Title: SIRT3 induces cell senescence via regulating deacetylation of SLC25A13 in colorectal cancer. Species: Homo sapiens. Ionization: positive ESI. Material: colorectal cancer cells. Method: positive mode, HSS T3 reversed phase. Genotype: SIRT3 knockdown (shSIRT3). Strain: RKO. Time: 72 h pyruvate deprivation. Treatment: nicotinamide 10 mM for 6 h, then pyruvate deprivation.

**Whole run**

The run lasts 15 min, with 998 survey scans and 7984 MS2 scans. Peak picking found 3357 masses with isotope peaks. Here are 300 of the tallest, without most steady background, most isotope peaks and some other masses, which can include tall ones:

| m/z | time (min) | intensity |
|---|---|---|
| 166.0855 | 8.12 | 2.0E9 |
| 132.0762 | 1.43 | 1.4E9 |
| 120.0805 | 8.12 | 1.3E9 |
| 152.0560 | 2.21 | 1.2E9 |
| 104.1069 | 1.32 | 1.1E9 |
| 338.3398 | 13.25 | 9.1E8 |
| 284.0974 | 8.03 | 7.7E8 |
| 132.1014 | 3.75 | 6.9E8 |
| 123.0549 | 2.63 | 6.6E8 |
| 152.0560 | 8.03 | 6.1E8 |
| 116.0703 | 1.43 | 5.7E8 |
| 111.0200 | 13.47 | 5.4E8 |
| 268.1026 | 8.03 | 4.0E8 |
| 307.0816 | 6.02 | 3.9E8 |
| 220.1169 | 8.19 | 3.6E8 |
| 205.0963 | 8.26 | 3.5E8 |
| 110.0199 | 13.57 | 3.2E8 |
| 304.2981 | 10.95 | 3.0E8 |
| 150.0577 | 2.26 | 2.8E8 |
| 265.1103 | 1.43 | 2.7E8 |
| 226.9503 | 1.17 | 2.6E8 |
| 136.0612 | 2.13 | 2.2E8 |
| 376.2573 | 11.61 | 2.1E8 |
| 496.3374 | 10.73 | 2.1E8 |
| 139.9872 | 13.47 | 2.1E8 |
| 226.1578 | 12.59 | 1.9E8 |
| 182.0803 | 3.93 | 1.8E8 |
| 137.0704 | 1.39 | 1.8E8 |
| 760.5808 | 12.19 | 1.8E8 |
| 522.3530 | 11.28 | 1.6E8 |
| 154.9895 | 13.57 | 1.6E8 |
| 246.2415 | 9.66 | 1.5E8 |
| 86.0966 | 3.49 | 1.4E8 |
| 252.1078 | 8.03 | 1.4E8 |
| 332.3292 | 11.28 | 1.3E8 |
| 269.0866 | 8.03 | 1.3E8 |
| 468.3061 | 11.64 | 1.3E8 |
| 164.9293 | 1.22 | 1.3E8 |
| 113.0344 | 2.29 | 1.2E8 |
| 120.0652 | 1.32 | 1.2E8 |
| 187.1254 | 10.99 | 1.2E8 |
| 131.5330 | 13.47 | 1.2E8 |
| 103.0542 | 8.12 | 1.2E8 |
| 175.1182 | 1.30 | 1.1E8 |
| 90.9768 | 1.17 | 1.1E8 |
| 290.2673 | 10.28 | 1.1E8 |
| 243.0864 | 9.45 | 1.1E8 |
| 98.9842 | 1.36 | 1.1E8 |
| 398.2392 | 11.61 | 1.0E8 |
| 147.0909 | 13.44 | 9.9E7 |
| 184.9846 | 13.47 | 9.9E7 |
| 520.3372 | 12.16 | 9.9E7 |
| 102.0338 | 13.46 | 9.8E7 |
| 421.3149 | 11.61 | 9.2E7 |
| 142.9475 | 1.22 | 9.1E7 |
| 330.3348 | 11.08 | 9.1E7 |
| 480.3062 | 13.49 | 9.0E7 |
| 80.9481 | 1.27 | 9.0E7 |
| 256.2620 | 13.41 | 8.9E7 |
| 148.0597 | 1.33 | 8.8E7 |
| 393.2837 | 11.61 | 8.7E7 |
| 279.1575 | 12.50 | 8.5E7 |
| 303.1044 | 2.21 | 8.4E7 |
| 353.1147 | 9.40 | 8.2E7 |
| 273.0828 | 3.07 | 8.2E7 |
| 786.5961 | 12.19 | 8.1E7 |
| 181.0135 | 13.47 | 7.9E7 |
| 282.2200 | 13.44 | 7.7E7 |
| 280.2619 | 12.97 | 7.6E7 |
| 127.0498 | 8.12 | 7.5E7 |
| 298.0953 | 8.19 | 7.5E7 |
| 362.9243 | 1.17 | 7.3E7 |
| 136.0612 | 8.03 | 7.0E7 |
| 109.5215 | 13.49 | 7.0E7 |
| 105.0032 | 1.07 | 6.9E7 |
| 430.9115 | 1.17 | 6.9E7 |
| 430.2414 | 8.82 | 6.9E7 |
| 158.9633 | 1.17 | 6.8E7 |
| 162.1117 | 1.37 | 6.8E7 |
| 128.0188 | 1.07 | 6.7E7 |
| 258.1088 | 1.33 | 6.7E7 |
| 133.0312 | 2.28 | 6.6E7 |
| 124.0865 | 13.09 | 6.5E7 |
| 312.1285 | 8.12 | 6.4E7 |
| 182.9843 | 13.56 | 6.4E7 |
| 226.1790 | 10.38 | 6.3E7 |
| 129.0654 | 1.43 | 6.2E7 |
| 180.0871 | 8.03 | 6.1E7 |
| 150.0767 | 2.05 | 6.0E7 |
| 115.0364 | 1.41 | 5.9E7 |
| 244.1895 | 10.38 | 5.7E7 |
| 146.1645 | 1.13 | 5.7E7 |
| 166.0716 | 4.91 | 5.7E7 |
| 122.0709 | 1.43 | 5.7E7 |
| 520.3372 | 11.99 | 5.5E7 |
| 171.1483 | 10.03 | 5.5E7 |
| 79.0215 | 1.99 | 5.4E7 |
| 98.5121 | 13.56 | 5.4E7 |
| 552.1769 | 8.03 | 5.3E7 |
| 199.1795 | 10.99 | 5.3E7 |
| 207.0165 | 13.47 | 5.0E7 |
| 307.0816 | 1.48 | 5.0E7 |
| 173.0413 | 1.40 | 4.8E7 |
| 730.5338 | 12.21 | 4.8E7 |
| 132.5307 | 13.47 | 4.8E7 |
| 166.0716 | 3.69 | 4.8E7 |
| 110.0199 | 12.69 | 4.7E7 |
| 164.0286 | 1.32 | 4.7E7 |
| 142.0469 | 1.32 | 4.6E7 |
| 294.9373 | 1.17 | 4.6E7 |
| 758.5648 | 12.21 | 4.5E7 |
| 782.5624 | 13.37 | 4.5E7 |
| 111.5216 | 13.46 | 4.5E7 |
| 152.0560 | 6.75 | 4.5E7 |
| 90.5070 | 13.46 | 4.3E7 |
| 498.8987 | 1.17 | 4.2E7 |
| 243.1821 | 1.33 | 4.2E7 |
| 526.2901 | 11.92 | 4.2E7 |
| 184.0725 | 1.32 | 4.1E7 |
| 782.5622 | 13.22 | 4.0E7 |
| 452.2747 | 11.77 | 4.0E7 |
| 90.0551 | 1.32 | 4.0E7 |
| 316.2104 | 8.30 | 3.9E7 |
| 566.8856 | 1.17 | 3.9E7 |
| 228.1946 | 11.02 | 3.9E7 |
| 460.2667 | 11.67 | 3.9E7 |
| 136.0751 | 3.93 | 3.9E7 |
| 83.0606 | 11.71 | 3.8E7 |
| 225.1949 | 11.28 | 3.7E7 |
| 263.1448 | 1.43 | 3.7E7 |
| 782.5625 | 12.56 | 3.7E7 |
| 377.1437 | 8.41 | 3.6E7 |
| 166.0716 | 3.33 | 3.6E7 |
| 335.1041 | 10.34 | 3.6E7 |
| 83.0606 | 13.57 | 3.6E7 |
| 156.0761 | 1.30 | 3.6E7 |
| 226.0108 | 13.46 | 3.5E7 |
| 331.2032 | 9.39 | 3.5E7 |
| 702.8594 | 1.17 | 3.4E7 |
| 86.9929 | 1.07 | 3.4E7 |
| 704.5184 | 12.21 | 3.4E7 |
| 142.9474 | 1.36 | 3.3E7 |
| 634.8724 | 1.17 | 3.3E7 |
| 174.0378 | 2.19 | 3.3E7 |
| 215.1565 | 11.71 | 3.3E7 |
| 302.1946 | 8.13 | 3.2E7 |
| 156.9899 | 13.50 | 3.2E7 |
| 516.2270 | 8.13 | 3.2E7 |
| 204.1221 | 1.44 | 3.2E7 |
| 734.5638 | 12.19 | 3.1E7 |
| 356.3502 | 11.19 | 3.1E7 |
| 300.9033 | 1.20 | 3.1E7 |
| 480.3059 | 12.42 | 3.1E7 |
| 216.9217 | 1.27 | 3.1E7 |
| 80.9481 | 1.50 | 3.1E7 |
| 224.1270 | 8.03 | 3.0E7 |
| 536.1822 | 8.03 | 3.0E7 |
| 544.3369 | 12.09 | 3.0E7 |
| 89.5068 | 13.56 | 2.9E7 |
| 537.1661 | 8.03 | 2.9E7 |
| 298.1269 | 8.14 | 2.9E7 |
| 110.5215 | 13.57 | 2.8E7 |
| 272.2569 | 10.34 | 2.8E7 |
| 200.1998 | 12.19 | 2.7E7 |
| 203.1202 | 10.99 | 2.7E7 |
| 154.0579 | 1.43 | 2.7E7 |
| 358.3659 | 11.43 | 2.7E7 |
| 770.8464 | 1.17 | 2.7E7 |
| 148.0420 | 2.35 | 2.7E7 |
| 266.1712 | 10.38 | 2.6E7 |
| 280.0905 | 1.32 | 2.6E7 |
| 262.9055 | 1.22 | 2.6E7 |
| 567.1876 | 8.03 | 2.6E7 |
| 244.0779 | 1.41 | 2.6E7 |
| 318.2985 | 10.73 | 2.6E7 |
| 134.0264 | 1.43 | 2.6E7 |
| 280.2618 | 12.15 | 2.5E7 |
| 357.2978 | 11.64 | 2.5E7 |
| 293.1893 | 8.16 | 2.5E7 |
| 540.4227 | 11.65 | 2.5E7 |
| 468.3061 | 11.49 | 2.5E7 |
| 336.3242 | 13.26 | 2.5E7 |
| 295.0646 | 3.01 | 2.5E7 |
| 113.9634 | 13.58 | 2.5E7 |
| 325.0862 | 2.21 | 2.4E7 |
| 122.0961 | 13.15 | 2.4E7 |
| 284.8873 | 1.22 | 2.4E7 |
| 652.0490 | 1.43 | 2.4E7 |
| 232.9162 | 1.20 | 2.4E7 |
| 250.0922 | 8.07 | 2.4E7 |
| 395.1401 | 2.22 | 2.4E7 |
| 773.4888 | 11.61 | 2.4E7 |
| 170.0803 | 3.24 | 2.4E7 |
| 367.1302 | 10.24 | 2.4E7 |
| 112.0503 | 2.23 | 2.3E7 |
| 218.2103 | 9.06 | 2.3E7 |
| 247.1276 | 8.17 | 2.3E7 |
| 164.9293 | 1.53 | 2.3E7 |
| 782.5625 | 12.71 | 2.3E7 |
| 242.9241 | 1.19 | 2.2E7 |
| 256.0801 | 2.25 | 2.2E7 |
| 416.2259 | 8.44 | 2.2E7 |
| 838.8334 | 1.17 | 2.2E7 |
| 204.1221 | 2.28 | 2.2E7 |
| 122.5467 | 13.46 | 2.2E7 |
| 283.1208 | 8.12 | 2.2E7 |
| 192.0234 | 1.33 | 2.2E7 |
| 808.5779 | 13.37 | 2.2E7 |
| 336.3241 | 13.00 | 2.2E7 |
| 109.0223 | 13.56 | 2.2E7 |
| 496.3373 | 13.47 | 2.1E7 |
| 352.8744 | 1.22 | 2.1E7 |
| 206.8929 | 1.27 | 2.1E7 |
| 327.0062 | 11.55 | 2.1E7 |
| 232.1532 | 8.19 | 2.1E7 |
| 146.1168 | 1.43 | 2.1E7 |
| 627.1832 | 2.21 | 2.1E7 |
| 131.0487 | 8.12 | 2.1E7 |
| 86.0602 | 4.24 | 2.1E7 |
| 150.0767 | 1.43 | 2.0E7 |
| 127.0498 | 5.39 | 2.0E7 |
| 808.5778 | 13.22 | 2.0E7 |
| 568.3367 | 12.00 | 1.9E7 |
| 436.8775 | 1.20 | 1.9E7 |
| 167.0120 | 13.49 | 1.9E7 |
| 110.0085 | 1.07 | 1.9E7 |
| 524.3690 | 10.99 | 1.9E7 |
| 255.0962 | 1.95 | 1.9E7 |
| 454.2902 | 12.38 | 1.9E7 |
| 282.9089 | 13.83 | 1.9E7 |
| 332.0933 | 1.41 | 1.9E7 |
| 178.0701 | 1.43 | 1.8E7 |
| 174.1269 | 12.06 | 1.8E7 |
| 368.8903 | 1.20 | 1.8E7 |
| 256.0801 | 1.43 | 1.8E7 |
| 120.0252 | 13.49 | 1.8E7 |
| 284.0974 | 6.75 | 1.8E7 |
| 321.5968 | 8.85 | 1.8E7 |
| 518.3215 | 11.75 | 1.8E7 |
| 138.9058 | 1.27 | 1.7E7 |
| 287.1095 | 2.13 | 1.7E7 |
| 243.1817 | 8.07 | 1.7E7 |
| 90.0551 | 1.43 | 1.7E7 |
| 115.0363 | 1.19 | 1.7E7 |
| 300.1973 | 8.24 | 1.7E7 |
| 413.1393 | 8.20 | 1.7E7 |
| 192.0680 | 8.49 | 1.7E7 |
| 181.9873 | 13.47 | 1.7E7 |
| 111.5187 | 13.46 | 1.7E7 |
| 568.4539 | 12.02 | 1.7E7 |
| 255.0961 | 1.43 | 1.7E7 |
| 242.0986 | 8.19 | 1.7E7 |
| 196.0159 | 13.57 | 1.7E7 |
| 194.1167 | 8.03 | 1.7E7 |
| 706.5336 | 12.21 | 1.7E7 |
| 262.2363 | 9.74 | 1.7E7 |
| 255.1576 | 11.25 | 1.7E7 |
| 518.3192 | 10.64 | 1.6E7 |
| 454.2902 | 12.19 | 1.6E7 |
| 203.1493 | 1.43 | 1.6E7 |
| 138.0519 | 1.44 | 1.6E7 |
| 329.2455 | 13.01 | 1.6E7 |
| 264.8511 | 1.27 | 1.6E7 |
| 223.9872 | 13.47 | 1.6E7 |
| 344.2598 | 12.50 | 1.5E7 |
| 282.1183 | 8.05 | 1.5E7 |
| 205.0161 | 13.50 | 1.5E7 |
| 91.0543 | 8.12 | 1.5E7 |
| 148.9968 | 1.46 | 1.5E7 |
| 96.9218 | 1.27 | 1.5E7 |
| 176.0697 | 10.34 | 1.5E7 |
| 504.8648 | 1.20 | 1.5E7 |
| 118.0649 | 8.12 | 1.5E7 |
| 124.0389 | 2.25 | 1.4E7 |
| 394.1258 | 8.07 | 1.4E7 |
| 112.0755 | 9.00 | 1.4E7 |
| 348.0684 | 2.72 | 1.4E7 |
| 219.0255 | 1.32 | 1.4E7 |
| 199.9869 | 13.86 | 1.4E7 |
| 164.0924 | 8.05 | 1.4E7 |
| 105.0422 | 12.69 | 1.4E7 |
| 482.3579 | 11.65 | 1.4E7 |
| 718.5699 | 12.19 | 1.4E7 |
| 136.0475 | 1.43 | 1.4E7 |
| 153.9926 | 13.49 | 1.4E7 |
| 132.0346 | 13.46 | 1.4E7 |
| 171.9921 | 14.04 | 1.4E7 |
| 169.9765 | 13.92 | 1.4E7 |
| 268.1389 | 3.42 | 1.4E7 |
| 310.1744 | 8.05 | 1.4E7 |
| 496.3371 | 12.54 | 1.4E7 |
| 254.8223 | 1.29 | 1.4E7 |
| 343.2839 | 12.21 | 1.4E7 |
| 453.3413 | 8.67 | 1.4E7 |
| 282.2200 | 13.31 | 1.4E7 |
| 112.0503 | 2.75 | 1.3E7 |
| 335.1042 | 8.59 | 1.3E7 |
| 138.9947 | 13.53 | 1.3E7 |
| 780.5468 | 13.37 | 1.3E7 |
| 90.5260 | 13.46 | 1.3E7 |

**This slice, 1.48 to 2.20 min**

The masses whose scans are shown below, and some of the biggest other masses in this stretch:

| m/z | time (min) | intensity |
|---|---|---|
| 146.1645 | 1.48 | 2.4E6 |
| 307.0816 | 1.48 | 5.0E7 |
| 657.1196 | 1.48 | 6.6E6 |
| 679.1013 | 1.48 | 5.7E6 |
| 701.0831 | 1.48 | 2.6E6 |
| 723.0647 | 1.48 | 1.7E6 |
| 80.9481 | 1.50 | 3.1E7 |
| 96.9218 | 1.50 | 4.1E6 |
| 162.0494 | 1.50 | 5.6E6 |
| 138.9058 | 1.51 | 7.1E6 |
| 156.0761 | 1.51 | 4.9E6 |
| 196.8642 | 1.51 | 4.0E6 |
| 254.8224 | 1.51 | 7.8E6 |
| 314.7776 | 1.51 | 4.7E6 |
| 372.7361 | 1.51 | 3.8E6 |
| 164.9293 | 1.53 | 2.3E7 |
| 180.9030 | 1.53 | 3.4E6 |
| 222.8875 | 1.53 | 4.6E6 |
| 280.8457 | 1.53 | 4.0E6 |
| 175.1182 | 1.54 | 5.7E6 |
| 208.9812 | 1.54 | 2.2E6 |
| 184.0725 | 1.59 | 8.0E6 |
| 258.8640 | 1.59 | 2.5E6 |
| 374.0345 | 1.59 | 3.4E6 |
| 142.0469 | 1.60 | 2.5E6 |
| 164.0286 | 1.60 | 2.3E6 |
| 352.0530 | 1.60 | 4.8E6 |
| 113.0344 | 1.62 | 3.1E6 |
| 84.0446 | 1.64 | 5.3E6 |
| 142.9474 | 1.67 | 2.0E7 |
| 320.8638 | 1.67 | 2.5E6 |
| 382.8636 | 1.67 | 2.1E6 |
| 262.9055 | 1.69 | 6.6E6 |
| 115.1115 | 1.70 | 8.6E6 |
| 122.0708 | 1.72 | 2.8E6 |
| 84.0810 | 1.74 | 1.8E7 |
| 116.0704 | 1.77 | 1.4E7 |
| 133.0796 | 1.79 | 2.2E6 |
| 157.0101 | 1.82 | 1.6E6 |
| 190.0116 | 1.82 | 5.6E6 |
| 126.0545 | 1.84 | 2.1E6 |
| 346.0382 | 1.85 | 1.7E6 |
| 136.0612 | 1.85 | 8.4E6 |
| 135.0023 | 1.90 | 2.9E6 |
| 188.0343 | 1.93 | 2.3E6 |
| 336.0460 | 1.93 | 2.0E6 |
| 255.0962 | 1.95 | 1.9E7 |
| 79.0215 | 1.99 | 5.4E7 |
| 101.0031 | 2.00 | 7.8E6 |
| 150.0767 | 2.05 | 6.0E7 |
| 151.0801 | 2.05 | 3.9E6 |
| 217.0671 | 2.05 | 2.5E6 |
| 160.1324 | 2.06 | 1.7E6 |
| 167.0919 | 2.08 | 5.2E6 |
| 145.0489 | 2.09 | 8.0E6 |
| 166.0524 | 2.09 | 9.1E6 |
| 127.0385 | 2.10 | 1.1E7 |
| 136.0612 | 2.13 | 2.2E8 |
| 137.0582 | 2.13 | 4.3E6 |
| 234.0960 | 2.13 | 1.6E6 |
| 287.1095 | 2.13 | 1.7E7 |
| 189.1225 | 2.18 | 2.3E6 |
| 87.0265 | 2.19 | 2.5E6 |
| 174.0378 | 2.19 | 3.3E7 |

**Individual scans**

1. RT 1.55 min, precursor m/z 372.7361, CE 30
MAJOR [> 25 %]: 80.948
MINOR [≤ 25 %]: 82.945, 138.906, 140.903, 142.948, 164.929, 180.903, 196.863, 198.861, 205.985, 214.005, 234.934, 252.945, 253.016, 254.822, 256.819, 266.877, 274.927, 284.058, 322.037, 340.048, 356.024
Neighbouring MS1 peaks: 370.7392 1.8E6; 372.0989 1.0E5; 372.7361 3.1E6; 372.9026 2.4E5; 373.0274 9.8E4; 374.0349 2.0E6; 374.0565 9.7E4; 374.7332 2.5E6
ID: Reads as inorganic or metal-containing ion. Confidence 0.80.

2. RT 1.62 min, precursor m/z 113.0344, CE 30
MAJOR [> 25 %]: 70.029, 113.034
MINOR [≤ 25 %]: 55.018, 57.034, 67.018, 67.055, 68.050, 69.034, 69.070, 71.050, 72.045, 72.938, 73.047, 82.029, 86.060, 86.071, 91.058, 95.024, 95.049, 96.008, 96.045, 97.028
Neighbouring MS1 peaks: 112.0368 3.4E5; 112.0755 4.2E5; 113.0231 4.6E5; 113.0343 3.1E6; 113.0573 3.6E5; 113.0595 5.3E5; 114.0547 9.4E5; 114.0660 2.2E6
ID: [M+H]+ of C4H4N2O2, probably Uracil, O=c1cc[nH]c(=O)[nH]1. Confidence 0.76.
Chance of each structure for C4H4N2O2 [M+H]+:
  Uracil, O=c1cc[nH]c(=O)[nH]1 (0.76)
  none of these (0.24)
Peak assignments:
  m/z 113.034 C4H5N2O2+ (precursor)
  m/z 96.008 C4H2NO2+ loss of NH3
  m/z 95.024 C4H3N2O+ loss of H2O
  m/z 70.029 C3H4NO+ loss of HNCO

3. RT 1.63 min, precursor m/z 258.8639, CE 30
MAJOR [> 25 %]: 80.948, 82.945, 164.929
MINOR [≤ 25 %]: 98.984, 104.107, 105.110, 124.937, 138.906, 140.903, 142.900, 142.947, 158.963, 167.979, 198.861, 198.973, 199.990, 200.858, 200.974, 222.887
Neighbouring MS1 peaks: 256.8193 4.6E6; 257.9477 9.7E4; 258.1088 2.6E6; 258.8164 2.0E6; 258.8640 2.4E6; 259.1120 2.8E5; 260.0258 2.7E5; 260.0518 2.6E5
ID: Reads as inorganic or metal-containing ion. Confidence 0.80. The spectrum may be mixed.

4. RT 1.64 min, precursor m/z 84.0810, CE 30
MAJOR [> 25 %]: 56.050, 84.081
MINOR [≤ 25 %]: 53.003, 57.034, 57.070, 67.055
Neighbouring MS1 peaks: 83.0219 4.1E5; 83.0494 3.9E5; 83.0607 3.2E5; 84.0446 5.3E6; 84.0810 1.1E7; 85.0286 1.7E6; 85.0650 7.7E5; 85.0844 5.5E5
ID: Ion C5H10N+, likely [M+H]+ of C5H9N; structure open. Confidence 0.72.
Chance of each structure for C5H9N [M+H]+:
  Pentanenitrile, CCCCC#N (0.31)
  2-methyl-3-methylideneazetidine, C=C1CNC1C (0.04)
  none of these (0.65)
Peak assignments:
  m/z 84.081 C5H10N+ (precursor)
  m/z 67.055 C5H7+ loss of NH3
  m/z 57.070 C4H9+ loss of HCN
  m/z 56.050 C3H6N+ loss of C2H4

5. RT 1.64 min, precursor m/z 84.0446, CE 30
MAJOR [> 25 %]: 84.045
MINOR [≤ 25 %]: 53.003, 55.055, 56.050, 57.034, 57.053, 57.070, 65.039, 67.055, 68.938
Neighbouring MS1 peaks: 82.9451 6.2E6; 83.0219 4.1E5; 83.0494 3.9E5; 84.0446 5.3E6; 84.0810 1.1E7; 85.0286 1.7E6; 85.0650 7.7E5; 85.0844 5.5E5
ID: Losses from the precursor: CO to 56.050. The spectrum may be mixed.

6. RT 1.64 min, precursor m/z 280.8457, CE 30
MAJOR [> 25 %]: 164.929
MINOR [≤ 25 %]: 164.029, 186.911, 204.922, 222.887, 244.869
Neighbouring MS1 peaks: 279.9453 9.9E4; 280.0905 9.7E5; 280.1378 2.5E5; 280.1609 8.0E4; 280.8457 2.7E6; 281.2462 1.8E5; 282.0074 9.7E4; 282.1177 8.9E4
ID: Reads as inorganic or metal-containing ion. Confidence 0.80.

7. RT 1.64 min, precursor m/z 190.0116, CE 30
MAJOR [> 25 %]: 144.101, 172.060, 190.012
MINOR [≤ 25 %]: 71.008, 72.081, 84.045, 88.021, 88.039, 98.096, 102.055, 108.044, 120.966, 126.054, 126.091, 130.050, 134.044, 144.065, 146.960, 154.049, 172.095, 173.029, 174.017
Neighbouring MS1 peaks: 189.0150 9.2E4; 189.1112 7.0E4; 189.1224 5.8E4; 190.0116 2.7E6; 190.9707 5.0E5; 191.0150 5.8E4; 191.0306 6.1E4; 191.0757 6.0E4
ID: Ion formula probably C5H5KN5O+. This ion alone may not settle the call. Some main peaks are unassigned, so the spectrum may be mixed.

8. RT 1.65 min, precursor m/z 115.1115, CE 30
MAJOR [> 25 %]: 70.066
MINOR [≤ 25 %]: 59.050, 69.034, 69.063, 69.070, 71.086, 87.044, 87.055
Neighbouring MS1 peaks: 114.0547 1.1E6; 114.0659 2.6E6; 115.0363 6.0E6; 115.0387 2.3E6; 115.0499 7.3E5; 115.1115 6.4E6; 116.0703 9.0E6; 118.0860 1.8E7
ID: Fragments with one fitting formula: 70.066 C4H8N+. The spectrum may be mixed.

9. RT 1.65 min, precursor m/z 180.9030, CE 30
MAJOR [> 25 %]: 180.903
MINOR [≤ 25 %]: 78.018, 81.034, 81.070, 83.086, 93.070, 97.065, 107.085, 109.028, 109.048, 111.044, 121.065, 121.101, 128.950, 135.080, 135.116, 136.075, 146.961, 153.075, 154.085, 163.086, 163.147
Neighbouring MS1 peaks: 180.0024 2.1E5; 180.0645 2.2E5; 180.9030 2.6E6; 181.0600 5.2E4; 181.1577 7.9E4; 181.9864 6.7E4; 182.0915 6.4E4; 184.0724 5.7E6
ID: Unknown.

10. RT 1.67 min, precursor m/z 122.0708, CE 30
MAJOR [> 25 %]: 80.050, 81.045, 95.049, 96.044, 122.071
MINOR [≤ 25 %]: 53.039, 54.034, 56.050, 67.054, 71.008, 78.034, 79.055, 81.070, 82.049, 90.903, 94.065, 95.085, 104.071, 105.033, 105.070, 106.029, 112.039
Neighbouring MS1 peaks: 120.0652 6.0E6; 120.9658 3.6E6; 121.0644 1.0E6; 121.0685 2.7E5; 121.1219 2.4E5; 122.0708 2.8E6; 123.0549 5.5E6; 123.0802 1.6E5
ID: Composition C6H8N3+; not identified further. Confidence 0.95.
Peak assignments:
  m/z 122.071 C6H8N3+ (precursor)
  m/z 81.045 C4H5N2+ loss of C2H3N
  m/z 80.050 C5H6N+ loss of CH2N2
  m/z 78.034 C5H4N+ loss of CH4N2
  m/z 67.054 C5H7+ loss of CHN3
  m/z 54.034 C3H4N+ loss of C3H4N2

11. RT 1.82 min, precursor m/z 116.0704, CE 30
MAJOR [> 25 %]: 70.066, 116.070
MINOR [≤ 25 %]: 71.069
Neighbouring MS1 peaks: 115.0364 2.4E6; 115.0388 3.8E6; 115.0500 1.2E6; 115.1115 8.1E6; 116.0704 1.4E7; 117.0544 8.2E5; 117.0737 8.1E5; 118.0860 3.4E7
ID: Proline, O=C(O)C1CCCN1; C5H9NO2, [M+H]+. No standard was run. Confidence 0.92. Likely class: Carboxylic acids and derivatives.
Chance of each structure for C5H9NO2 [M+H]+:
  Proline, O=C(O)C1CCCN1 (0.92)
  none of these (0.08)
Peak assignments:
  m/z 116.070 C5H10NO2+ (precursor)
  m/z 70.066 C4H8N+ pyrrolinium (proline/pyrrolidine immonium)

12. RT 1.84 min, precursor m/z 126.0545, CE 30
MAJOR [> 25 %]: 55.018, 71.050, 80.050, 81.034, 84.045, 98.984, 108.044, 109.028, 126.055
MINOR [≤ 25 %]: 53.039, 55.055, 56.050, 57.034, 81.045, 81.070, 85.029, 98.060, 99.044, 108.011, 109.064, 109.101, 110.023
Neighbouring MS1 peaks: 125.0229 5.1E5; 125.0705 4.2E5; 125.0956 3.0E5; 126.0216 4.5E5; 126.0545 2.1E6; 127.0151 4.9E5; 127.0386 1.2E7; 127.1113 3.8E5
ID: Composition C6H8NO2+; not identified further. Confidence 0.99.
Peak assignments:
  m/z 126.055 C6H8NO2+ (precursor)
  m/z 110.023 C5H4NO2+ loss of CH4
  m/z 109.028 C6H5O2+ loss of NH3
  m/z 108.044 C6H6NO+ loss of H2O
  m/z 99.044 C5H7O2+ loss of HCN
  m/z 98.060 C5H8NO+ loss of CO
  m/z 84.045 C4H6NO+ loss of C2H2O
  m/z 81.034 C5H5O+ loss of CH3NO
  m/z 80.050 C5H6N+ loss of CH2O2
  m/z 71.050 C4H7O+ loss of C2HNO
  m/z 57.034 C3H5O+ loss of C3H3NO
  m/z 55.055 C4H7+ loss of C2HNO2
  m/z 55.018 C3H3O+ loss of C3H5NO
  m/z 53.039 C4H5+ loss of C2H3NO2

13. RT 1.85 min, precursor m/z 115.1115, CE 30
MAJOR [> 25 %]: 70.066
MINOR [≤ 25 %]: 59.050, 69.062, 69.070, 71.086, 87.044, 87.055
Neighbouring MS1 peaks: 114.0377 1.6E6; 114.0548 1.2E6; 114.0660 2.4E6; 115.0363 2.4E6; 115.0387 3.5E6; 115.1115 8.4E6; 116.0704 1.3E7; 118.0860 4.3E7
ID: Fragments with one fitting formula: 70.066 C4H8N+.

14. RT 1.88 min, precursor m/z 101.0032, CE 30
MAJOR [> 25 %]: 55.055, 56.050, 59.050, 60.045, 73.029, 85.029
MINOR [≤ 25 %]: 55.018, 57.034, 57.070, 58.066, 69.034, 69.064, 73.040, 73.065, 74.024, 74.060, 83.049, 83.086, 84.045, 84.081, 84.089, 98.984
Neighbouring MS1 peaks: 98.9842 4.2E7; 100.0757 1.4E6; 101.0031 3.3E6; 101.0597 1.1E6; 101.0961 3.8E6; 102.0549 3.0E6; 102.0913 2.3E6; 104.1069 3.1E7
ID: Unknown. The spectrum may be mixed.

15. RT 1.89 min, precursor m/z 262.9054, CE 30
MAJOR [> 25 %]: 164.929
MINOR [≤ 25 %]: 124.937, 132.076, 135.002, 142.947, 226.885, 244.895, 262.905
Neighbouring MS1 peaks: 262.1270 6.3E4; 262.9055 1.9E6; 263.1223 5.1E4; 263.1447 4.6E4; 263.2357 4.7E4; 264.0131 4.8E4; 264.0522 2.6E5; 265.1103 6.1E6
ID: Reads as inorganic or metal-containing ion. Confidence 0.80.

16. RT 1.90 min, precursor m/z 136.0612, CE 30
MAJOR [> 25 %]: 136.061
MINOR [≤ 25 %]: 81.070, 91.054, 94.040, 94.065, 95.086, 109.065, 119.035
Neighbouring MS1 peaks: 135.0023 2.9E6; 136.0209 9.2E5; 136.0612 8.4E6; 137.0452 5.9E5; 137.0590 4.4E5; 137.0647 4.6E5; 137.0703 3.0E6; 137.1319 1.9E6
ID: Composition C5H6N5+; not identified further.

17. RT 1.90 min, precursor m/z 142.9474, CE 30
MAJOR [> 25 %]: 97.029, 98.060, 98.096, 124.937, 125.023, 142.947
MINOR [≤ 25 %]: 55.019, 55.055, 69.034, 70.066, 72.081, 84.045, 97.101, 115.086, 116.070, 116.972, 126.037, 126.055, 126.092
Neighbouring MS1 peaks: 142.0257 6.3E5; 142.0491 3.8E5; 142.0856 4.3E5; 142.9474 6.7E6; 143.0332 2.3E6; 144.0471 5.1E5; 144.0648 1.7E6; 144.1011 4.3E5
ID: Losses from the precursor: H2O to 124.937.

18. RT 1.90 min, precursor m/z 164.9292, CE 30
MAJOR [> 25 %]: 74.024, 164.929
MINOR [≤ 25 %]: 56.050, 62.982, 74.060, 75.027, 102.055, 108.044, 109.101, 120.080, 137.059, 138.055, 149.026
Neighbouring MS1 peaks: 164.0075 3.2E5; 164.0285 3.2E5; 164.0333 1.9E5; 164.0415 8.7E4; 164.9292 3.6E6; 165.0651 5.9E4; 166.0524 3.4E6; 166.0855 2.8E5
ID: Not annotated.

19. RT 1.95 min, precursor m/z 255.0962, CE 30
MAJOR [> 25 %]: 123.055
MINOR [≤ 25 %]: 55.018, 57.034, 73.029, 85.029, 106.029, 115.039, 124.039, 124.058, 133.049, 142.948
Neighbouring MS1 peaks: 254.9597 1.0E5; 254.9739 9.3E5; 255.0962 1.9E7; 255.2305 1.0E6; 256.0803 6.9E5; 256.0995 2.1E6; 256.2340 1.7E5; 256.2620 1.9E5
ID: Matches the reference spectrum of Nicotinamide riboside. Formula C11H15N2O5, ion [M]+, structure NC(=O)c1ccc[n+](C2OC(CO)C(O)C2O)c1.
Peak assignments:
  m/z 133.049 C5H9O4+ (piece *C1OC(CO)C(O)C1O)
  m/z 123.055 C6H7N2O+
  m/z 115.039 C5H7O3+
  m/z 85.029 C4H5O2+
  m/z 73.029 C3H5O2+
  m/z 57.034 C3H5O+

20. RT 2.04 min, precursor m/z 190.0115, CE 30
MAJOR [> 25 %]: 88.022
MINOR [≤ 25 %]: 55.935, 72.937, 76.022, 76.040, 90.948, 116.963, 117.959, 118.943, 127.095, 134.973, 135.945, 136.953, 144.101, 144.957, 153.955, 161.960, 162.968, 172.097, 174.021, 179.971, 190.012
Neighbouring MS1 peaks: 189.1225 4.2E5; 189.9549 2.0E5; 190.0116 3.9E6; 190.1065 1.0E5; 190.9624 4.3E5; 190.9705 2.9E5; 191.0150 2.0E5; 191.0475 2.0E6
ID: Reads as inorganic or metal-containing ion. This scan alone may not settle the call. Confidence 0.78.

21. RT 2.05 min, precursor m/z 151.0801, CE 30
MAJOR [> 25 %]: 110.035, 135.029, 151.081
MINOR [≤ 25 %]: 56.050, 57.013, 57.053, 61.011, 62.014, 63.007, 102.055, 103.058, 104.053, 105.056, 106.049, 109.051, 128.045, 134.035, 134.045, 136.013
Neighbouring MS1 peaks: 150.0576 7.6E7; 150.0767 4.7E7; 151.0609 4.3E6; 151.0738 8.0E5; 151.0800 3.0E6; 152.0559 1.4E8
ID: No confident match or formula. The spectrum may be mixed.

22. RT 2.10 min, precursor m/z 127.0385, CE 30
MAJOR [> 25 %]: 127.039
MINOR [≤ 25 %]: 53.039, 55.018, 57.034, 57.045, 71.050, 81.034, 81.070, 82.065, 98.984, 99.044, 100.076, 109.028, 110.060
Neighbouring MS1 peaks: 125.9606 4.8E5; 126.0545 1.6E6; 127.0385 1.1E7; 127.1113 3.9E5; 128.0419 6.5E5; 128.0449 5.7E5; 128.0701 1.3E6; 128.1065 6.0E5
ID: Composition C6H7O3+; not identified further. Confidence 1.00.
Peak assignments:
  m/z 127.039 C6H7O3+ (precursor)
  m/z 109.028 C6H5O2+ loss of H2O
  m/z 99.044 C5H7O2+ loss of CO
  m/z 81.034 C5H5O+ loss of CH2O2
  m/z 71.050 C4H7O+ loss of C2O2
  m/z 57.034 C3H5O+ loss of C3H2O2
  m/z 55.018 C3H3O+ loss of C3H4O2
  m/z 53.039 C4H5+ loss of C2H2O3

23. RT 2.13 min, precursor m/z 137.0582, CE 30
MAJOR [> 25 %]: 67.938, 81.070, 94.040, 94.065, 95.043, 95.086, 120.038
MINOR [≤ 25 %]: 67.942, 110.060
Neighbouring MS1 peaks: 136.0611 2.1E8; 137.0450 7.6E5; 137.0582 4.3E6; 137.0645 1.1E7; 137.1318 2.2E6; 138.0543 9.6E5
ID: Fragments with one fitting formula: 94.040 C4H4N3+, 81.070 C6H9+. The spectrum may be mixed.

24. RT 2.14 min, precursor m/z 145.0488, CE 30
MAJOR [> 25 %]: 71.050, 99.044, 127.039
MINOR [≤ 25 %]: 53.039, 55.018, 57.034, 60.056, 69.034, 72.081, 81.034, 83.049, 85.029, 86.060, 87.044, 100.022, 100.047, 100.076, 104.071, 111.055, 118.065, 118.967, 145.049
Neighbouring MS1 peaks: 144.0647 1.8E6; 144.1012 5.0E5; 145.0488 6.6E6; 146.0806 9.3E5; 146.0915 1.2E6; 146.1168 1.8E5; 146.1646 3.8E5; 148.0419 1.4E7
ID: Composition C6H9O4+; not identified further. May be an in-source fragment. Confidence 1.00.
Peak assignments:
  m/z 145.049 C6H9O4+ (precursor)
  m/z 127.039 C6H7O3+ loss of H2O
  m/z 99.044 C5H7O2+ loss of CH2O2
  m/z 87.044 C4H7O2+ loss of C2H2O2
  m/z 85.029 C4H5O2+ loss of C2H4O2
  m/z 81.034 C5H5O+ loss of CH2O2 + H2O
  m/z 71.050 C4H7O+ loss of C2H2O3
  m/z 57.034 C3H5O+ loss of C3H4O3

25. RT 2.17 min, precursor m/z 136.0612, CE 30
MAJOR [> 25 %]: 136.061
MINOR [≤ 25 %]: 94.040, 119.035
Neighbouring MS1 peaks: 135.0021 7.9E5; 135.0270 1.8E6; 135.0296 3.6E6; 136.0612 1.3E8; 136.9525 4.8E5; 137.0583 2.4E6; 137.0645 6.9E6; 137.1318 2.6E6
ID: Composition C5H6N5+; not identified further. Confidence 1.00.
Peak assignments:
  m/z 136.061 C5H6N5+ (precursor)
  m/z 119.035 C5H3N4+ loss of NH3
  m/z 94.040 C4H4N3+ loss of CH2N2

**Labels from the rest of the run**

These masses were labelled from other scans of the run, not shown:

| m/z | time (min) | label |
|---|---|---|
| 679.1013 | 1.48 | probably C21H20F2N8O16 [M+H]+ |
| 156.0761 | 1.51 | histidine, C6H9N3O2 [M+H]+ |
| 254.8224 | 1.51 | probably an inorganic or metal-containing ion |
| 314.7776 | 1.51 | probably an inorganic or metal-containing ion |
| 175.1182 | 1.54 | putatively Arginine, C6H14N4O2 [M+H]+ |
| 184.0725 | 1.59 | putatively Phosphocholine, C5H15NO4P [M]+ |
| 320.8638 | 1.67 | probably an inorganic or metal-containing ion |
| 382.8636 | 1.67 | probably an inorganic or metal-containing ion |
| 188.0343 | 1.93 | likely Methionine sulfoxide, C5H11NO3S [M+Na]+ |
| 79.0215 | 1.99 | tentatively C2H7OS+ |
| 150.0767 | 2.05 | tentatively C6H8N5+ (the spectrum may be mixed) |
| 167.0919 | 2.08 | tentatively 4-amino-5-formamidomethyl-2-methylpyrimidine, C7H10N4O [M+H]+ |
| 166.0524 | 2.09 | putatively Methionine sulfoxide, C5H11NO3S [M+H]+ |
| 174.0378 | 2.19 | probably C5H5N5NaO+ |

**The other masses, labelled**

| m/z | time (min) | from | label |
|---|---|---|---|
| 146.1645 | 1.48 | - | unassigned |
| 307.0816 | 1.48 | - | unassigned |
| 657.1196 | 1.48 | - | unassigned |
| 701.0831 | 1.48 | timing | probably [M+Na]+ of the molecule that gives 679.1013 (C21H20F2N8O16) |
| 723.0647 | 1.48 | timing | probably [M+2Na-H]+ of the molecule that gives 679.1013 (C21H20F2N8O16) |
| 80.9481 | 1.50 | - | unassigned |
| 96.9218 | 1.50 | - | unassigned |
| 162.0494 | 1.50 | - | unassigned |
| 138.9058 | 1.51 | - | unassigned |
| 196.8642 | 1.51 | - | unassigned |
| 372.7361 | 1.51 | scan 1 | probably an inorganic or metal-containing ion |
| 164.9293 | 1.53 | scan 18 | unassigned |
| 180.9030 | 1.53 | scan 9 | unassigned |
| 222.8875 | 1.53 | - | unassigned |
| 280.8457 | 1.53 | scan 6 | probably an inorganic or metal-containing ion |
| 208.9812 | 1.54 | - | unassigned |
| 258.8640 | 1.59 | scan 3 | probably an inorganic or metal-containing ion |
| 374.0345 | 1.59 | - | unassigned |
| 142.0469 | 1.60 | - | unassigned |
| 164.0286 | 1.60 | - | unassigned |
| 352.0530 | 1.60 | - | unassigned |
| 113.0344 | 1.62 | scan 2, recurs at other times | likely Uracil, C4H4N2O2 [M+H]+ (perhaps background, or a peak's tail) |
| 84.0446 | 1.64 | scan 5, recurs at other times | unassigned (perhaps background, or a peak's tail) |
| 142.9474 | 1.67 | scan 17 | unassigned |
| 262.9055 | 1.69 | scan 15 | probably an inorganic or metal-containing ion |
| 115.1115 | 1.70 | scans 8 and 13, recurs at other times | unassigned (perhaps background, or a peak's tail) |
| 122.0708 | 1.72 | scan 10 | C6H8N3+ |
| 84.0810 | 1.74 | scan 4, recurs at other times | probably C5H9N [M+H]+ (perhaps background, or a peak's tail) |
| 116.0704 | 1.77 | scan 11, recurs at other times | Proline, C5H9NO2 [M+H]+ (perhaps background, or a peak's tail) |
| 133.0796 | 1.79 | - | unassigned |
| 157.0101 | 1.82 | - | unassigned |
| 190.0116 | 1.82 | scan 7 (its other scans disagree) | tentatively C5H5KN5O+ (the spectrum may be mixed) |
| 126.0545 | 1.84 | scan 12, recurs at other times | C6H8NO2+ (perhaps background, or a peak's tail) |
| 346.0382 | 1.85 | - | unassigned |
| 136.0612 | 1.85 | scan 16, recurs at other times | probably C5H6N5+ (perhaps background, or a peak's tail) |
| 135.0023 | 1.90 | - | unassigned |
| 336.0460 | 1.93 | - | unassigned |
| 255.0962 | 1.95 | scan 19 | putatively Nicotinamide riboside, C11H15N2O5 [M]+ |
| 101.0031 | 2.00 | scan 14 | unassigned |
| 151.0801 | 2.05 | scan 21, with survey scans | probably an isotope peak of 150.0767 |
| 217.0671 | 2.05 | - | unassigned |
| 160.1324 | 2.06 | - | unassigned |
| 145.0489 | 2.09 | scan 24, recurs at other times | C6H9O4+ (perhaps background, or a peak's tail) |
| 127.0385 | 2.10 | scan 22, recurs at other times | C6H7O3+ (perhaps background, or a peak's tail) |
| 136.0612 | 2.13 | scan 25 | C5H6N5+ |
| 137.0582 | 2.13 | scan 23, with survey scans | probably an isotope peak of 136.0612 |
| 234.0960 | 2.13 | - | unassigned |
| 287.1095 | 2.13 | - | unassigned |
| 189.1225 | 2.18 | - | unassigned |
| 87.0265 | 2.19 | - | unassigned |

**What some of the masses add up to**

- At 1.48 min, 3 masses probably come from one molecule, C21H20F2N8O16: 679.1013 [M+H]+, 701.0831 [M+Na]+ and 723.0647 [M+2Na-H]+.